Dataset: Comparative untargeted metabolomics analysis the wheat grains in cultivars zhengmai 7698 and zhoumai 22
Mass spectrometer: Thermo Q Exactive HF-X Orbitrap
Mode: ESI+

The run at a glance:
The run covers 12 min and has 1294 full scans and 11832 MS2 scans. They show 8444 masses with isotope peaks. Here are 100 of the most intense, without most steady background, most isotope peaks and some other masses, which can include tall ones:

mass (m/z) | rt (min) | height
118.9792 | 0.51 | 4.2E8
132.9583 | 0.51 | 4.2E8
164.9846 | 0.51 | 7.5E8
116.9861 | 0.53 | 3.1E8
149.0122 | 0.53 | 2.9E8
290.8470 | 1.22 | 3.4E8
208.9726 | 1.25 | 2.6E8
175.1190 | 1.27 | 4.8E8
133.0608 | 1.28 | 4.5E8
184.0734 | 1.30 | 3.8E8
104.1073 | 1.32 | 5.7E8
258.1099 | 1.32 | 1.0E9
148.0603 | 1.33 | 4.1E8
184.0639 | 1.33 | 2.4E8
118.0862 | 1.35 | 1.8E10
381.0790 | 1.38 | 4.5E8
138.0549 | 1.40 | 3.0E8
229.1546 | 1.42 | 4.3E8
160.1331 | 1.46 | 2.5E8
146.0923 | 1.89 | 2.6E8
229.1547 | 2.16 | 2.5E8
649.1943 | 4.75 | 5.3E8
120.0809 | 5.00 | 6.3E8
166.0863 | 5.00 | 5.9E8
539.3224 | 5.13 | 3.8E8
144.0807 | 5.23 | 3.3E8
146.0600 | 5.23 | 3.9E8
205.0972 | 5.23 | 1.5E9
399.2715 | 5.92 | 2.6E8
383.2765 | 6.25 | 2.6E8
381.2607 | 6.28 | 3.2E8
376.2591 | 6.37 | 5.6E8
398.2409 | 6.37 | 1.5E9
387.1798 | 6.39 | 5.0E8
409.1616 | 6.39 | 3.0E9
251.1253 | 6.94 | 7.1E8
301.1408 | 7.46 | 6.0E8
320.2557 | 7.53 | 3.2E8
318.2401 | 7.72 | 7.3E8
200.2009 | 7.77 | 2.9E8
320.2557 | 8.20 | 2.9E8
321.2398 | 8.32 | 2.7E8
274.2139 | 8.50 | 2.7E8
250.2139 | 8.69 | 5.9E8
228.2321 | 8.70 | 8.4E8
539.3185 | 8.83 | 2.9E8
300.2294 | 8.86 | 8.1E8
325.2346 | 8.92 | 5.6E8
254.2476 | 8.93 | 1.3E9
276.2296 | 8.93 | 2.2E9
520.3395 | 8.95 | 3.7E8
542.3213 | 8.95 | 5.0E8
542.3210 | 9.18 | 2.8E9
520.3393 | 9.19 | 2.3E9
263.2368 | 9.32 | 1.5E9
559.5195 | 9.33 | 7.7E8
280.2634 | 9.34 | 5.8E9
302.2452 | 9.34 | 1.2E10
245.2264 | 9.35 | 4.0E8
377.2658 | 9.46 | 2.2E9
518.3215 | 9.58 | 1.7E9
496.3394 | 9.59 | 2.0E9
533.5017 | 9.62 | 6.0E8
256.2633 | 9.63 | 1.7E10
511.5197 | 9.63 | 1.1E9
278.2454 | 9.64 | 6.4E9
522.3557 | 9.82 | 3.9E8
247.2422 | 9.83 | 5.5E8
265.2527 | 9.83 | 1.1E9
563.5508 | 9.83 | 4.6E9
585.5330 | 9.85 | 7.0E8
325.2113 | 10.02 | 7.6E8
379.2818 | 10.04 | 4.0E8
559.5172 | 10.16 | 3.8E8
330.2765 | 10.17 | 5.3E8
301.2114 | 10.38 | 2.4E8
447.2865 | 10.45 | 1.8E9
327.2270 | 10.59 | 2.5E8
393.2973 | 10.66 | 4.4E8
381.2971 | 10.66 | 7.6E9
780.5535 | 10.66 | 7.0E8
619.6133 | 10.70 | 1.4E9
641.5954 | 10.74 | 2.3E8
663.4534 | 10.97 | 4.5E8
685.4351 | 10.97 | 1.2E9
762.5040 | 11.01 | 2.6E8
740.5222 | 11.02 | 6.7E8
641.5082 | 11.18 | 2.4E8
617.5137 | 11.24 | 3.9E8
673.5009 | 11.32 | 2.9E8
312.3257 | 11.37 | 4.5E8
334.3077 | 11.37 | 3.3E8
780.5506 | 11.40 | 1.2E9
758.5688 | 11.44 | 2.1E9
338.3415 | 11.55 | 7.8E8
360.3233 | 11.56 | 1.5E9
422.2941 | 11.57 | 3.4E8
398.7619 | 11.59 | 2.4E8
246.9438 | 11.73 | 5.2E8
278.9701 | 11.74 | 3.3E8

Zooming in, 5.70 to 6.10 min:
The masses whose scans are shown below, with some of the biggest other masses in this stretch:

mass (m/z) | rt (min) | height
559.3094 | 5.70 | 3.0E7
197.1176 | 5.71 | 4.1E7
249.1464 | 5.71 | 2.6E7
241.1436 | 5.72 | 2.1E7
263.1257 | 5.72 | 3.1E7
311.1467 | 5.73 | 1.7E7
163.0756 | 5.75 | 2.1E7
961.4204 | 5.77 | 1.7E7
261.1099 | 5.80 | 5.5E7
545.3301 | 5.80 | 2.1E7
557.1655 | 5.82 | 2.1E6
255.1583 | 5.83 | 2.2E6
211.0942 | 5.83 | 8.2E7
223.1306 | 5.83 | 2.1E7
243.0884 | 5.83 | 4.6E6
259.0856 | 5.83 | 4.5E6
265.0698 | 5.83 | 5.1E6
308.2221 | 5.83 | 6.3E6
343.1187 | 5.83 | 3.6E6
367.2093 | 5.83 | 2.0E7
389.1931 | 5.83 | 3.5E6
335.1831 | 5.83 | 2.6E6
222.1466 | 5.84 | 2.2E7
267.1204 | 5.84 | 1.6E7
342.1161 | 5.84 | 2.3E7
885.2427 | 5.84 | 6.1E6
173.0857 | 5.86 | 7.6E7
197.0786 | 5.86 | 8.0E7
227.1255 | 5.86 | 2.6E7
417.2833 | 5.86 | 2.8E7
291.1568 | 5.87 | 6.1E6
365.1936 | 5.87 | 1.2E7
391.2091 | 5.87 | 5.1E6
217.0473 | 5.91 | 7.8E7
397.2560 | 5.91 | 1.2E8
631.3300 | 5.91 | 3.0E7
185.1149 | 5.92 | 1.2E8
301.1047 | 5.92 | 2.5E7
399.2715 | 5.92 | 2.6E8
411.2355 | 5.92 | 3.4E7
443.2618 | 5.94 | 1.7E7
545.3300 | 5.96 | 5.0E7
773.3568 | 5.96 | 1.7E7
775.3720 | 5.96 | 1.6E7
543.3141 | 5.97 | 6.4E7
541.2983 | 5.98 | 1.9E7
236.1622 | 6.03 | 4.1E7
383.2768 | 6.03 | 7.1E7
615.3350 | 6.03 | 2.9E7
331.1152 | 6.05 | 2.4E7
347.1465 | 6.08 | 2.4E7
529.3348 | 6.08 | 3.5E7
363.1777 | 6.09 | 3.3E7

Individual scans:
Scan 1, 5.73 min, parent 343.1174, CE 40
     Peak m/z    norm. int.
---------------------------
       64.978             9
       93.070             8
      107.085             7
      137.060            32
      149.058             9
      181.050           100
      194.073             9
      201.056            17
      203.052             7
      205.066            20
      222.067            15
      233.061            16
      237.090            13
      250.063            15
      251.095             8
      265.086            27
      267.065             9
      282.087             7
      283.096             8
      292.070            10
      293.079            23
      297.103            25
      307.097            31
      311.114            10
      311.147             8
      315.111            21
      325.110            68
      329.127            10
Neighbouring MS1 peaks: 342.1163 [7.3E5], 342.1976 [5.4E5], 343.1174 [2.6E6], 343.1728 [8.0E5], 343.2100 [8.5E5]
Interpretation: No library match. No confident formula. Precursor loses 2 H2O to 307.097. Low-mass fragments fit 107.085 C8H11+, 93.070 C7H9+. The spectrum may be mixed.

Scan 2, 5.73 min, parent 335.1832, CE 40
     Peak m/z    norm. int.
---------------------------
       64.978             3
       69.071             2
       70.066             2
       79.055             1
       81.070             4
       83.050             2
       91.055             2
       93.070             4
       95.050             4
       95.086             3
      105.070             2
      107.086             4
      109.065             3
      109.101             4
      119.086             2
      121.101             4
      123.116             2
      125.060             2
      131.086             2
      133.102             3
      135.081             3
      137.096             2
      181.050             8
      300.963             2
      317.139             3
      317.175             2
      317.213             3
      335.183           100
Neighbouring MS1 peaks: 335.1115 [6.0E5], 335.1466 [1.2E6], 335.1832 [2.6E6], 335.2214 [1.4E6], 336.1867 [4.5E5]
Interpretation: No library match. No confident formula. Low-mass fragments fit 137.096 C9H13O+, 135.081 C9H11O+, 133.102 C10H13+, 131.086 C10H11+, 121.101 C9H13+, 119.086 C9H11+, 109.101 C8H13+, 109.065 C7H9O+, 107.086 C8H11+, 105.070 C8H9+, 95.086 C7H11+, 95.050 C6H7O+, 93.070 C7H9+, 91.055 C7H7+, 83.050 C5H7O+, 81.070 C6H9+, 79.055 C6H7+, 70.066 C4H8N+, 69.071 C5H9+. Commonly read as 91.055 (benzyl or tropylium), 70.066 (proline immonium), though other structures fit. The spectrum may be mixed.

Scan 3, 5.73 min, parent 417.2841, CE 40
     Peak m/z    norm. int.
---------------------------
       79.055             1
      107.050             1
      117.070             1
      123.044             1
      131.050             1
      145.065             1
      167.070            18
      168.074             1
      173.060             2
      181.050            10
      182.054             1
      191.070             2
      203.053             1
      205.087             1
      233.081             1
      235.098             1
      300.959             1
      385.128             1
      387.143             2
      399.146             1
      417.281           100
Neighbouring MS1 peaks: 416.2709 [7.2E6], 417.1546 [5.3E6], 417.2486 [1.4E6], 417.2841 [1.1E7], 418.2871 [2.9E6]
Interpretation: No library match. No confident formula. Low-mass fragments fit 123.044 C7H7O2+, 107.050 C7H7O+.

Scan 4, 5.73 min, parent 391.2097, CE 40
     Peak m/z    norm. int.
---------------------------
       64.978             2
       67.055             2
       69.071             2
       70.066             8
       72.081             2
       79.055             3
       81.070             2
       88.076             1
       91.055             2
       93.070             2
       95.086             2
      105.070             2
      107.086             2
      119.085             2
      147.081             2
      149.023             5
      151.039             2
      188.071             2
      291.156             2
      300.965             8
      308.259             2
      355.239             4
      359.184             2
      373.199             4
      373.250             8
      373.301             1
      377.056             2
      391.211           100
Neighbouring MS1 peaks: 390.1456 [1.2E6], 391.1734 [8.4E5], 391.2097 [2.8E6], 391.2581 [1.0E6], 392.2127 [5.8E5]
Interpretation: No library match. No confident formula. Low-mass fragments fit 119.085 C9H11+, 107.086 C8H11+, 105.070 C8H9+, 95.086 C7H11+, 93.070 C7H9+, 91.055 C7H7+, 88.076 C4H10NO+, 81.070 C6H9+, 79.055 C6H7+, 72.081 C4H10N+, 70.066 C4H8N+, 69.071 C5H9+, 67.055 C5H7+. Commonly read as 91.055 (benzyl or tropylium), 70.066 (proline immonium), though other structures fit. The spectrum may be mixed.

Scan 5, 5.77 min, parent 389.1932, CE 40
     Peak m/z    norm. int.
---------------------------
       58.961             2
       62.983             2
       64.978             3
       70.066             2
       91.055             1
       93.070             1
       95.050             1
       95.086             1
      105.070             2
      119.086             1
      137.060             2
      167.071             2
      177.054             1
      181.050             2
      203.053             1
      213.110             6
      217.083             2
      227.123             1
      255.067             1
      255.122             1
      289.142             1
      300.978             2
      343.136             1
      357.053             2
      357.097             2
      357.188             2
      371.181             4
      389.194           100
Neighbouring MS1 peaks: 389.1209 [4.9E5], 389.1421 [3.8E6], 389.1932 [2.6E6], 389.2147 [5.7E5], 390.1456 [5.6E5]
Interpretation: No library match. No confident formula. Low-mass fragments fit 119.086 C9H11+, 105.070 C8H9+, 95.086 C7H11+, 95.050 C6H7O+, 93.070 C7H9+, 91.055 C7H7+, 70.066 C4H8N+. Commonly read as 91.055 (benzyl or tropylium), 70.066 (proline immonium), though other structures fit. The spectrum may be mixed.

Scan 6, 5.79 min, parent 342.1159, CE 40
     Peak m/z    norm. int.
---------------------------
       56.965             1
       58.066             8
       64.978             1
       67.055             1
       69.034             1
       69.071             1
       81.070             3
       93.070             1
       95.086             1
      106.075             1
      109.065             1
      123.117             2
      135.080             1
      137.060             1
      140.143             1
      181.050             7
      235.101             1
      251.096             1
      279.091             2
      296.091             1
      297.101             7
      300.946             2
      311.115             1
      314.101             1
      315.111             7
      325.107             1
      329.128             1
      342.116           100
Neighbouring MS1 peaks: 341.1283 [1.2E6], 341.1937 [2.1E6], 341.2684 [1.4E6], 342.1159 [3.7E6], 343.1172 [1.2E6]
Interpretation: C13H21NNaO8+; most likely C13H21NO8 as [M+Na]+. No structure assigned. Another ion of the same compound would help confirm this. Estimated probability 0.85.
Fragment ions: m/z 342.116 precursor; m/z 181.050 C9H9O4+; m/z 140.143 C9H18N+; m/z 137.060 C8H9O2+; m/z 123.117 C9H15+; m/z 109.065 C7H9O+; m/z 95.086 C7H11+; m/z 93.070 C7H9+; m/z 81.070 C6H9+; m/z 69.071 C5H9+; m/z 69.034 C4H5O+; m/z 67.055 C5H7+; m/z 58.066 C3H8N+

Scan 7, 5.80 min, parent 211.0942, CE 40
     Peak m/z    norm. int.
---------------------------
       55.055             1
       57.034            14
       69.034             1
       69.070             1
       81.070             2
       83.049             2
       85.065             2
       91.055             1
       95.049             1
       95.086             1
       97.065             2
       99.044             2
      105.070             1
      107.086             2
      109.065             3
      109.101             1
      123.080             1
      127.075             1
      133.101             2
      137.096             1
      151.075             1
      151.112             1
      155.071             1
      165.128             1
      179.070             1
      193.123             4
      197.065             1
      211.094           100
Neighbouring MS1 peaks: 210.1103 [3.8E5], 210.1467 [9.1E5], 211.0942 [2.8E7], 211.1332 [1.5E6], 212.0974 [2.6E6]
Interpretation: C9H16NaO4+; most likely C9H16O4 as [M+Na]+. No structure assigned. Estimated probability 0.77.
Fragment ions: m/z 211.094 precursor; m/z 155.071 C8H11O3+; m/z 151.075 C9H11O2+; m/z 137.096 C9H13O+; m/z 127.075 C7H11O2+ (loss of C2H5NaO2); m/z 123.080 C8H11O+; m/z 109.101 C8H13+; m/z 109.065 C7H9O+; m/z 107.086 C8H11+; m/z 105.070 C8H9+; m/z 99.044 C5H7O2+; m/z 97.065 C6H9O+; m/z 95.086 C7H11+; m/z 95.049 C6H7O+; m/z 91.055 C7H7+; m/z 85.065 C5H9O+; m/z 83.049 C5H7O+; m/z 81.070 C6H9+; m/z 69.070 C5H9+; m/z 69.034 C4H5O+; m/z 57.034 C3H5O+; m/z 55.055 C4H7+

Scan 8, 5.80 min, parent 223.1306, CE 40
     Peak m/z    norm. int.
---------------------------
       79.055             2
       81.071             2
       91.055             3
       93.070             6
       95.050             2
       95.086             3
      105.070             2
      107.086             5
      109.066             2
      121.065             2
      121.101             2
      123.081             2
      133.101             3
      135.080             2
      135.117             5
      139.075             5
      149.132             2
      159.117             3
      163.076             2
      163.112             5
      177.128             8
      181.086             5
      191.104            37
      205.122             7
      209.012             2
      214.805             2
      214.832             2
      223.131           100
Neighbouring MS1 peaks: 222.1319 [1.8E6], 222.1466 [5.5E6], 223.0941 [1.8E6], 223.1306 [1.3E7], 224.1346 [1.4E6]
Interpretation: C11H20NaO3+; most likely C11H20O3 as [M+Na]+. No structure assigned. Estimated probability 0.87.
Fragment ions: m/z 223.131 precursor; m/z 191.104 C10H16NaO2+ (loss of CH4O); m/z 163.112 C11H15O+; m/z 149.132 C11H17+; m/z 139.075 C8H11O2+; m/z 135.117 C10H15+; m/z 135.080 C9H11O+; m/z 133.101 C10H13+; m/z 123.081 C8H11O+; m/z 121.101 C9H13+; m/z 121.065 C8H9O+; m/z 109.066 C7H9O+; m/z 107.086 C8H11+; m/z 105.070 C8H9+; m/z 95.086 C7H11+; m/z 95.050 C6H7O+; m/z 93.070 C7H9+; m/z 91.055 C7H7+; m/z 81.071 C6H9+; m/z 79.055 C6H7+

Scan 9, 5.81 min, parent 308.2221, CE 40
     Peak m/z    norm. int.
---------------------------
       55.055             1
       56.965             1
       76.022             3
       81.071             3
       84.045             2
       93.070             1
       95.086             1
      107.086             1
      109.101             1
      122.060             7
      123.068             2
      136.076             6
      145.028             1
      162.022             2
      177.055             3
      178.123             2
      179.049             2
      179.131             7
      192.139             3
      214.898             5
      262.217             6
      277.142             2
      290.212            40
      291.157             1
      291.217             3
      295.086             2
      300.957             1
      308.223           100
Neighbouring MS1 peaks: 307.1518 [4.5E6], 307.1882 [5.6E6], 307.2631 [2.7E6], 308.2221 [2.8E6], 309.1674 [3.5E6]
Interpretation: C18H30NO3+; most likely C18H29NO3 as [M+H]+. No structure assigned. Estimated probability 0.94.
Fragment ions: m/z 308.223 precursor; m/z 290.212 C18H28NO2+ (loss of H2O); m/z 262.217 C17H28NO+ (loss of CH2O2); m/z 192.139 C12H18NO+; m/z 179.131 C11H17NO+•; m/z 178.123 C11H16NO+; m/z 136.076 C8H10NO+; m/z 122.060 C7H8NO+; m/z 84.045 C4H6NO+; m/z 81.071 C6H9+

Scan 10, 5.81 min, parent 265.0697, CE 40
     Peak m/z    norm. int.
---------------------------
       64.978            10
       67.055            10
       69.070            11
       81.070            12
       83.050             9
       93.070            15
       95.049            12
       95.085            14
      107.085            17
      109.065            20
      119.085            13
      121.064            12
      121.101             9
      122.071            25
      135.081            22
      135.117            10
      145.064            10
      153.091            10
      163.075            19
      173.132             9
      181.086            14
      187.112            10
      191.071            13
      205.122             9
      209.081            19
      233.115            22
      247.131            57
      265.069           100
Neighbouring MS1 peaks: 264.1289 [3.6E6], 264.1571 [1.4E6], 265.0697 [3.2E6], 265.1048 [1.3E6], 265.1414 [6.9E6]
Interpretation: Composition C12H10N4NaO2+; not identified further. Another ion of the same compound would help confirm this. The spectrum may be mixed.

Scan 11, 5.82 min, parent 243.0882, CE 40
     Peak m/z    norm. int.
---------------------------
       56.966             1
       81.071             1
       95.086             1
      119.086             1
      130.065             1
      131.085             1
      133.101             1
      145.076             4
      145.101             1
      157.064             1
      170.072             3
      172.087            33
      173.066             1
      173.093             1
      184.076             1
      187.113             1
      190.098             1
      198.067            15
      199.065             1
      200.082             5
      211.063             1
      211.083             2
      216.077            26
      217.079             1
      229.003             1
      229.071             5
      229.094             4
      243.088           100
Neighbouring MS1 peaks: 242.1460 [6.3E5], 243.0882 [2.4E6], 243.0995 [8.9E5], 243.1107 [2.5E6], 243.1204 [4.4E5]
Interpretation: Formula C12H10N4O2, ion [M+H]+. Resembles lumichrome (Cc1cc2nc3[nH]c(=O)[nH]c(=O)c3nc2cc1C) but not peak for peak; possibly an isomer. Compound class: Pteridines and derivatives.
Fragment ions: m/z 243.088 precursor; m/z 216.077 C11H10N3O2+ (loss of HCN); m/z 200.082 C11H10N3O+ (loss of HNCO); m/z 198.067 C11H8N3O+ (loss of CH3NO); m/z 172.087 C10H10N3+ (loss of C2HNO2); m/z 170.072 C10H8N3+ (loss of C2H3NO2); m/z 145.076 C9H9N2+ (loss of C3H2N2O2); m/z 130.065 C9H8N+

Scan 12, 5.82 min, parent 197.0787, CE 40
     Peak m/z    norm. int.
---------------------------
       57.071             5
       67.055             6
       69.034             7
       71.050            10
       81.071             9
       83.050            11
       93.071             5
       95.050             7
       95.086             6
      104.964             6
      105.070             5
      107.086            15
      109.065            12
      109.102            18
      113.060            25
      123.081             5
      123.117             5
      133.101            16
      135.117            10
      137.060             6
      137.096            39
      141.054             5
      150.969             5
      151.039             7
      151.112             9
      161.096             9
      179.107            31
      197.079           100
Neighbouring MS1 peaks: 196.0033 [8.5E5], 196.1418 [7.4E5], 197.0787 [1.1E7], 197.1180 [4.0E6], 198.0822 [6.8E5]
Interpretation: Ion formula probably C8H14NaO4+. Estimated probability 0.59.
Fragment ions: m/z 197.079 precursor; m/z 141.054 C7H9O3+; m/z 137.060 C8H9O2+; m/z 123.081 C8H11O+; m/z 113.060 C6H9O2+ (loss of C2H5NaO2); m/z 109.065 C7H9O+; m/z 105.070 C8H9+; m/z 95.086 C7H11+; m/z 95.050 C6H7O+; m/z 93.071 C7H9+; m/z 83.050 C5H7O+; m/z 81.071 C6H9+; m/z 71.050 C4H7O+; m/z 69.034 C4H5O+; m/z 67.055 C5H7+; m/z 57.071 C4H9+

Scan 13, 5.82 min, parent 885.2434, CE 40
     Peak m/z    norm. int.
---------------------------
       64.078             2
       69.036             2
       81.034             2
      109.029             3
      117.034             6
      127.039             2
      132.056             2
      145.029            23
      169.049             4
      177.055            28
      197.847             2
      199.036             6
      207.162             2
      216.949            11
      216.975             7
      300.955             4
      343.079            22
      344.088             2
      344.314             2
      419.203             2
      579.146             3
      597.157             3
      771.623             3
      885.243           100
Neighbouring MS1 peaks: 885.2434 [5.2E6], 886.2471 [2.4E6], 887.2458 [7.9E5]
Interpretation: [M+Na]+ of C40H46O21; a weak lead is COc1cc(C=CC(=O)OCC2OC(COC(C)=O)(OC3OC(COC(C)=O)C(OC(C)=O)C(O)C3OC(C)=O)C(OC(=O)C=Cc3ccc(O)c(OC)c3)C2O)ccc1O or something close to it. Estimated probability 0.51. Likely class: Carboxylic acids and derivatives.
Fragment ions: m/z 885.243 precursor; m/z 419.203 C30H27O2+; m/z 343.079 C16H16NaO7+; m/z 199.036 C10H8NaO3+; m/z 177.055 C10H9O3+; m/z 169.049 C8H9O4+; m/z 145.029 C9H5O2+; m/z 127.039 C6H7O3+; m/z 117.034 C8H5O+; m/z 109.029 C6H5O2+; m/z 81.034 C5H5O+

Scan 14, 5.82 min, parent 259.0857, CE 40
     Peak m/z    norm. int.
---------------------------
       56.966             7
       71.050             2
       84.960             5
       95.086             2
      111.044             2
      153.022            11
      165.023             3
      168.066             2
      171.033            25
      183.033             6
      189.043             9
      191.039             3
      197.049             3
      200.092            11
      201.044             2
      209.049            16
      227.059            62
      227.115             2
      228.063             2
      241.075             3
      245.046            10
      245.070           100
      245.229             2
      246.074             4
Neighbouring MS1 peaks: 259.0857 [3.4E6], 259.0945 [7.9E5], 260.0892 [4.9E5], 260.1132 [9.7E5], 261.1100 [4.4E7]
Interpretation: Reads as metal adduct ion. Estimated probability 0.89.

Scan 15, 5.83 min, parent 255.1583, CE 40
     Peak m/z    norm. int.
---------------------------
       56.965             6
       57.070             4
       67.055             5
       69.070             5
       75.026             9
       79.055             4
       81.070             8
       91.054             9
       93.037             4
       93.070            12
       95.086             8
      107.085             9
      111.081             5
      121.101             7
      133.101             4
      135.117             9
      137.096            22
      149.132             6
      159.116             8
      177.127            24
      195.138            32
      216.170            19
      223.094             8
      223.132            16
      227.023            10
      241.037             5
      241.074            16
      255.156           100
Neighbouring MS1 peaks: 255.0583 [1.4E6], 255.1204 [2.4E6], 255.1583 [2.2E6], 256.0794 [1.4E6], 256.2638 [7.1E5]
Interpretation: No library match. Candidate ion formulas, none certain: C14H23O4+, score 0.34. Precursor loses CH4O to 223.132, C2H4O2 to 195.138. Low-mass fragments fit 137.096 C9H13O+, 135.117 C10H15+, 133.101 C10H13+, 121.101 C9H13+, 111.081 C7H11O+, 107.085 C8H11+, 95.086 C7H11+, 93.070 C7H9+, 91.054 C7H7+, 81.070 C6H9+, 79.055 C6H7+, 69.070 C5H9+, 67.055 C5H7+, 57.070 C4H9+. Commonly read as 91.054 (benzyl or tropylium), though other structures fit. The spectrum may be mixed.

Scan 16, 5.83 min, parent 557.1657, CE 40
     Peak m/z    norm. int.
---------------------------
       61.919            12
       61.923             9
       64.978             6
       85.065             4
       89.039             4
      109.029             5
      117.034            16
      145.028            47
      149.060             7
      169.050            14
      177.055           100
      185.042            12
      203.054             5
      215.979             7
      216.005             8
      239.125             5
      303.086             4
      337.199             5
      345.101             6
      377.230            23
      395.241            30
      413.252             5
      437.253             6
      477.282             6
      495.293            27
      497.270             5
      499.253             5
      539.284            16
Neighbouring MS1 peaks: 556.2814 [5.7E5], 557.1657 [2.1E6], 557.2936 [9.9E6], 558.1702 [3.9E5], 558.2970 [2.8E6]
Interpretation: Ion formula probably C28H29O12+. Estimated probability 0.85. The spectrum may be mixed.
Fragment ions: m/z 177.055 C10H9O3+; m/z 169.050 C8H9O4+; m/z 149.060 C9H9O2+; m/z 145.028 C9H5O2+; m/z 117.034 C8H5O+; m/z 109.029 C6H5O2+; m/z 89.039 C7H5+

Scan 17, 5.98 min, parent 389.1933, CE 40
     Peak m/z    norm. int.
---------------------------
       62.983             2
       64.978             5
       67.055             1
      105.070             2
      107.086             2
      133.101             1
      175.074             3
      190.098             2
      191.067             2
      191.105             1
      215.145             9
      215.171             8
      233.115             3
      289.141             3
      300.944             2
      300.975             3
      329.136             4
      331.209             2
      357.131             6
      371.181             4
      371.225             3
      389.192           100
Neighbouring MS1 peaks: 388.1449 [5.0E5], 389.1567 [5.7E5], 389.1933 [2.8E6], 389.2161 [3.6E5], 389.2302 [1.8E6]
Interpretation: Ion formula probably C20H30NaO6+. This scan alone may not settle the call. The spectrum may be mixed.

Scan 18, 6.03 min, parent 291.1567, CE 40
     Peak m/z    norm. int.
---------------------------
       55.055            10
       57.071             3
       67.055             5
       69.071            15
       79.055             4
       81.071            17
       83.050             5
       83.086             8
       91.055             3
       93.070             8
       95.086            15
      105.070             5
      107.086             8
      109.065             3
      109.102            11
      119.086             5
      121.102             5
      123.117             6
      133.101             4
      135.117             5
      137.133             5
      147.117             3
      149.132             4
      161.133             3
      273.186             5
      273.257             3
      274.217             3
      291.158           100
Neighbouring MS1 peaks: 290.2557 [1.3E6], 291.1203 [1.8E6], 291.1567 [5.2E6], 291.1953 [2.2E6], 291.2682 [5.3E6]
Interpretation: C15H24NaO4+; most likely C15H24O4 as [M+Na]+. No structure assigned. Estimated probability 0.94.
Fragment ions: m/z 291.158 precursor; m/z 161.133 C12H17+; m/z 147.117 C11H15+; m/z 137.133 C10H17+; m/z 135.117 C10H15+; m/z 133.101 C10H13+; m/z 123.117 C9H15+; m/z 121.102 C9H13+; m/z 119.086 C9H11+; m/z 109.102 C8H13+; m/z 109.065 C7H9O+; m/z 107.086 C8H11+; m/z 105.070 C8H9+; m/z 95.086 C7H11+; m/z 93.070 C7H9+; m/z 91.055 C7H7+; m/z 83.086 C6H11+; m/z 83.050 C5H7O+; m/z 81.071 C6H9+; m/z 79.055 C6H7+; m/z 69.071 C5H9+; m/z 67.055 C5H7+; m/z 57.071 C4H9+; m/z 55.055 C4H7+

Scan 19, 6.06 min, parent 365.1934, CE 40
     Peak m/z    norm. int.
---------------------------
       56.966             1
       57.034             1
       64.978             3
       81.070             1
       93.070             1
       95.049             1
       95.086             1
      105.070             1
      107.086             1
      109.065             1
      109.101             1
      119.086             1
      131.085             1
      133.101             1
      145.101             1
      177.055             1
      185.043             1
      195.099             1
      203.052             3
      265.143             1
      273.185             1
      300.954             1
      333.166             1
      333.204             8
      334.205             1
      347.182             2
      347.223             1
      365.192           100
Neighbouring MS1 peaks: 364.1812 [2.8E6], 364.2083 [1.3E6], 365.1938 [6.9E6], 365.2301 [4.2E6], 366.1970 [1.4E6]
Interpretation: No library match. No confident formula. Low-mass fragments fit 145.101 C11H13+, 133.101 C10H13+, 119.086 C9H11+, 109.101 C8H13+, 109.065 C7H9O+, 107.086 C8H11+, 105.070 C8H9+, 95.086 C7H11+, 95.049 C6H7O+, 93.070 C7H9+, 81.070 C6H9+.

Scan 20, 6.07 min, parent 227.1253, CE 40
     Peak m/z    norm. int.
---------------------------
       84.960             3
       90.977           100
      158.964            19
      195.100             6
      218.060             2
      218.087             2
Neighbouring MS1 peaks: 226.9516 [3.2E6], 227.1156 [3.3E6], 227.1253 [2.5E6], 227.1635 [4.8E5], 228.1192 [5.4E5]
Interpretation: Ion formula probably C10H20NaO4+. This scan alone may not settle the call. Much of the strong signal is not assigned to this ion. The spectrum may be mixed.

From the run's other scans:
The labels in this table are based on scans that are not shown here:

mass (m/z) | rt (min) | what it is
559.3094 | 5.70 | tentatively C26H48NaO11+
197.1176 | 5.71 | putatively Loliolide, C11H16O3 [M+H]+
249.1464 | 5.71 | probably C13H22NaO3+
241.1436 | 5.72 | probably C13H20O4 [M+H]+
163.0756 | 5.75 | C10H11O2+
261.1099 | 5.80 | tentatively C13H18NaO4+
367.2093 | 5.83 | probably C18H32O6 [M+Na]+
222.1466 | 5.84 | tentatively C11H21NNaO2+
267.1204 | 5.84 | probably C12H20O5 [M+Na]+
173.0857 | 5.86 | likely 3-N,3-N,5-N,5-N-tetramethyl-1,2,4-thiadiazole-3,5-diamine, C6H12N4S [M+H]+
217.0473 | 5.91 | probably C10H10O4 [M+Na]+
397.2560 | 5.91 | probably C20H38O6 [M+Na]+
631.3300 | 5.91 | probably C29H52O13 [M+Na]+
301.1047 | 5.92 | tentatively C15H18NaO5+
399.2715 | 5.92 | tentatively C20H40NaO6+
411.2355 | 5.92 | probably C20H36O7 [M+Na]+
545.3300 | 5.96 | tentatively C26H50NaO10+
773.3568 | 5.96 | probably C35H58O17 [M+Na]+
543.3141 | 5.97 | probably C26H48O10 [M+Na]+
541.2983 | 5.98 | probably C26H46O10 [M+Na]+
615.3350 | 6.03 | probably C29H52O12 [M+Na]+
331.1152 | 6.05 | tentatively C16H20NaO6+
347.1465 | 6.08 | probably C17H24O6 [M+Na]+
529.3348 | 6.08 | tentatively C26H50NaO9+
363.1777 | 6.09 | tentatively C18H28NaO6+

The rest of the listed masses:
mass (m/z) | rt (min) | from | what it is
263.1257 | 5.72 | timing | probably [M+Na]+ of the molecule that gives 241.1436 (C13H20O4)
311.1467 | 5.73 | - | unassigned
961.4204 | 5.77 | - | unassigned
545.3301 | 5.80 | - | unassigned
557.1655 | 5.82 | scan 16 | tentatively C28H29O12+ (the spectrum may be mixed)
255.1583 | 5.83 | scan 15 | unassigned
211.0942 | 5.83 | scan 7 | probably C9H16O4 [M+Na]+
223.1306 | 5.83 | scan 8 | probably C11H20O3 [M+Na]+
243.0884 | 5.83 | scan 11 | tentatively lumichrome or an isomer, C12H10N4O2 [M+H]+
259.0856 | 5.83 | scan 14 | probably a metal adduct ion
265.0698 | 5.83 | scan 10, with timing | probably [M+Na]+ of the molecule that gives 243.0884 (tentatively lumichrome or an isomer)
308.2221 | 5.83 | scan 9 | probably C18H29NO3 [M+H]+
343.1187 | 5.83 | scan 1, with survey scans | probably an isotope peak of 342.1161
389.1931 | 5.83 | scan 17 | tentatively C20H30NaO6+ (the spectrum may be mixed)
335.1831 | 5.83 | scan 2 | unassigned
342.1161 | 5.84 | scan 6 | probably C13H21NO8 [M+Na]+
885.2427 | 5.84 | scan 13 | tentatively COc1cc(C=CC(=O)OCC2OC(COC(C)=O)(OC3OC(COC(C)=O)C(OC(C)=O)C(O)C3OC(C)=O)C(OC(=O)C=Cc3ccc(O)c(OC)c3)C2O)ccc1O or an isomer, C40H46O21 [M+Na]+
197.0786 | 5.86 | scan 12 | tentatively C8H14NaO4+
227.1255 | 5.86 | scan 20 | tentatively C10H20NaO4+ (the spectrum may be mixed)
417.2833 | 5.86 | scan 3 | unassigned
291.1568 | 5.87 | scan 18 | probably C15H24O4 [M+Na]+
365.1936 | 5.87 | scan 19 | unassigned
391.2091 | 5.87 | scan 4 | unassigned
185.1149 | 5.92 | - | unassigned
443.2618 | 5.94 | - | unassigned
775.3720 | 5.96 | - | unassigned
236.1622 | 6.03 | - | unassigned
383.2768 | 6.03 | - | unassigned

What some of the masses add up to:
- At 5.72 min, 2 masses probably come from one molecule, C13H20O4: 241.1436 [M+H]+ and 263.1257 [M+Na]+.
- At 5.83 min, 2 masses probably come from one molecule, tentatively lumichrome or an isomer (C12H10N4O2): 243.0884 [M+H]+ and 265.0698 [M+Na]+.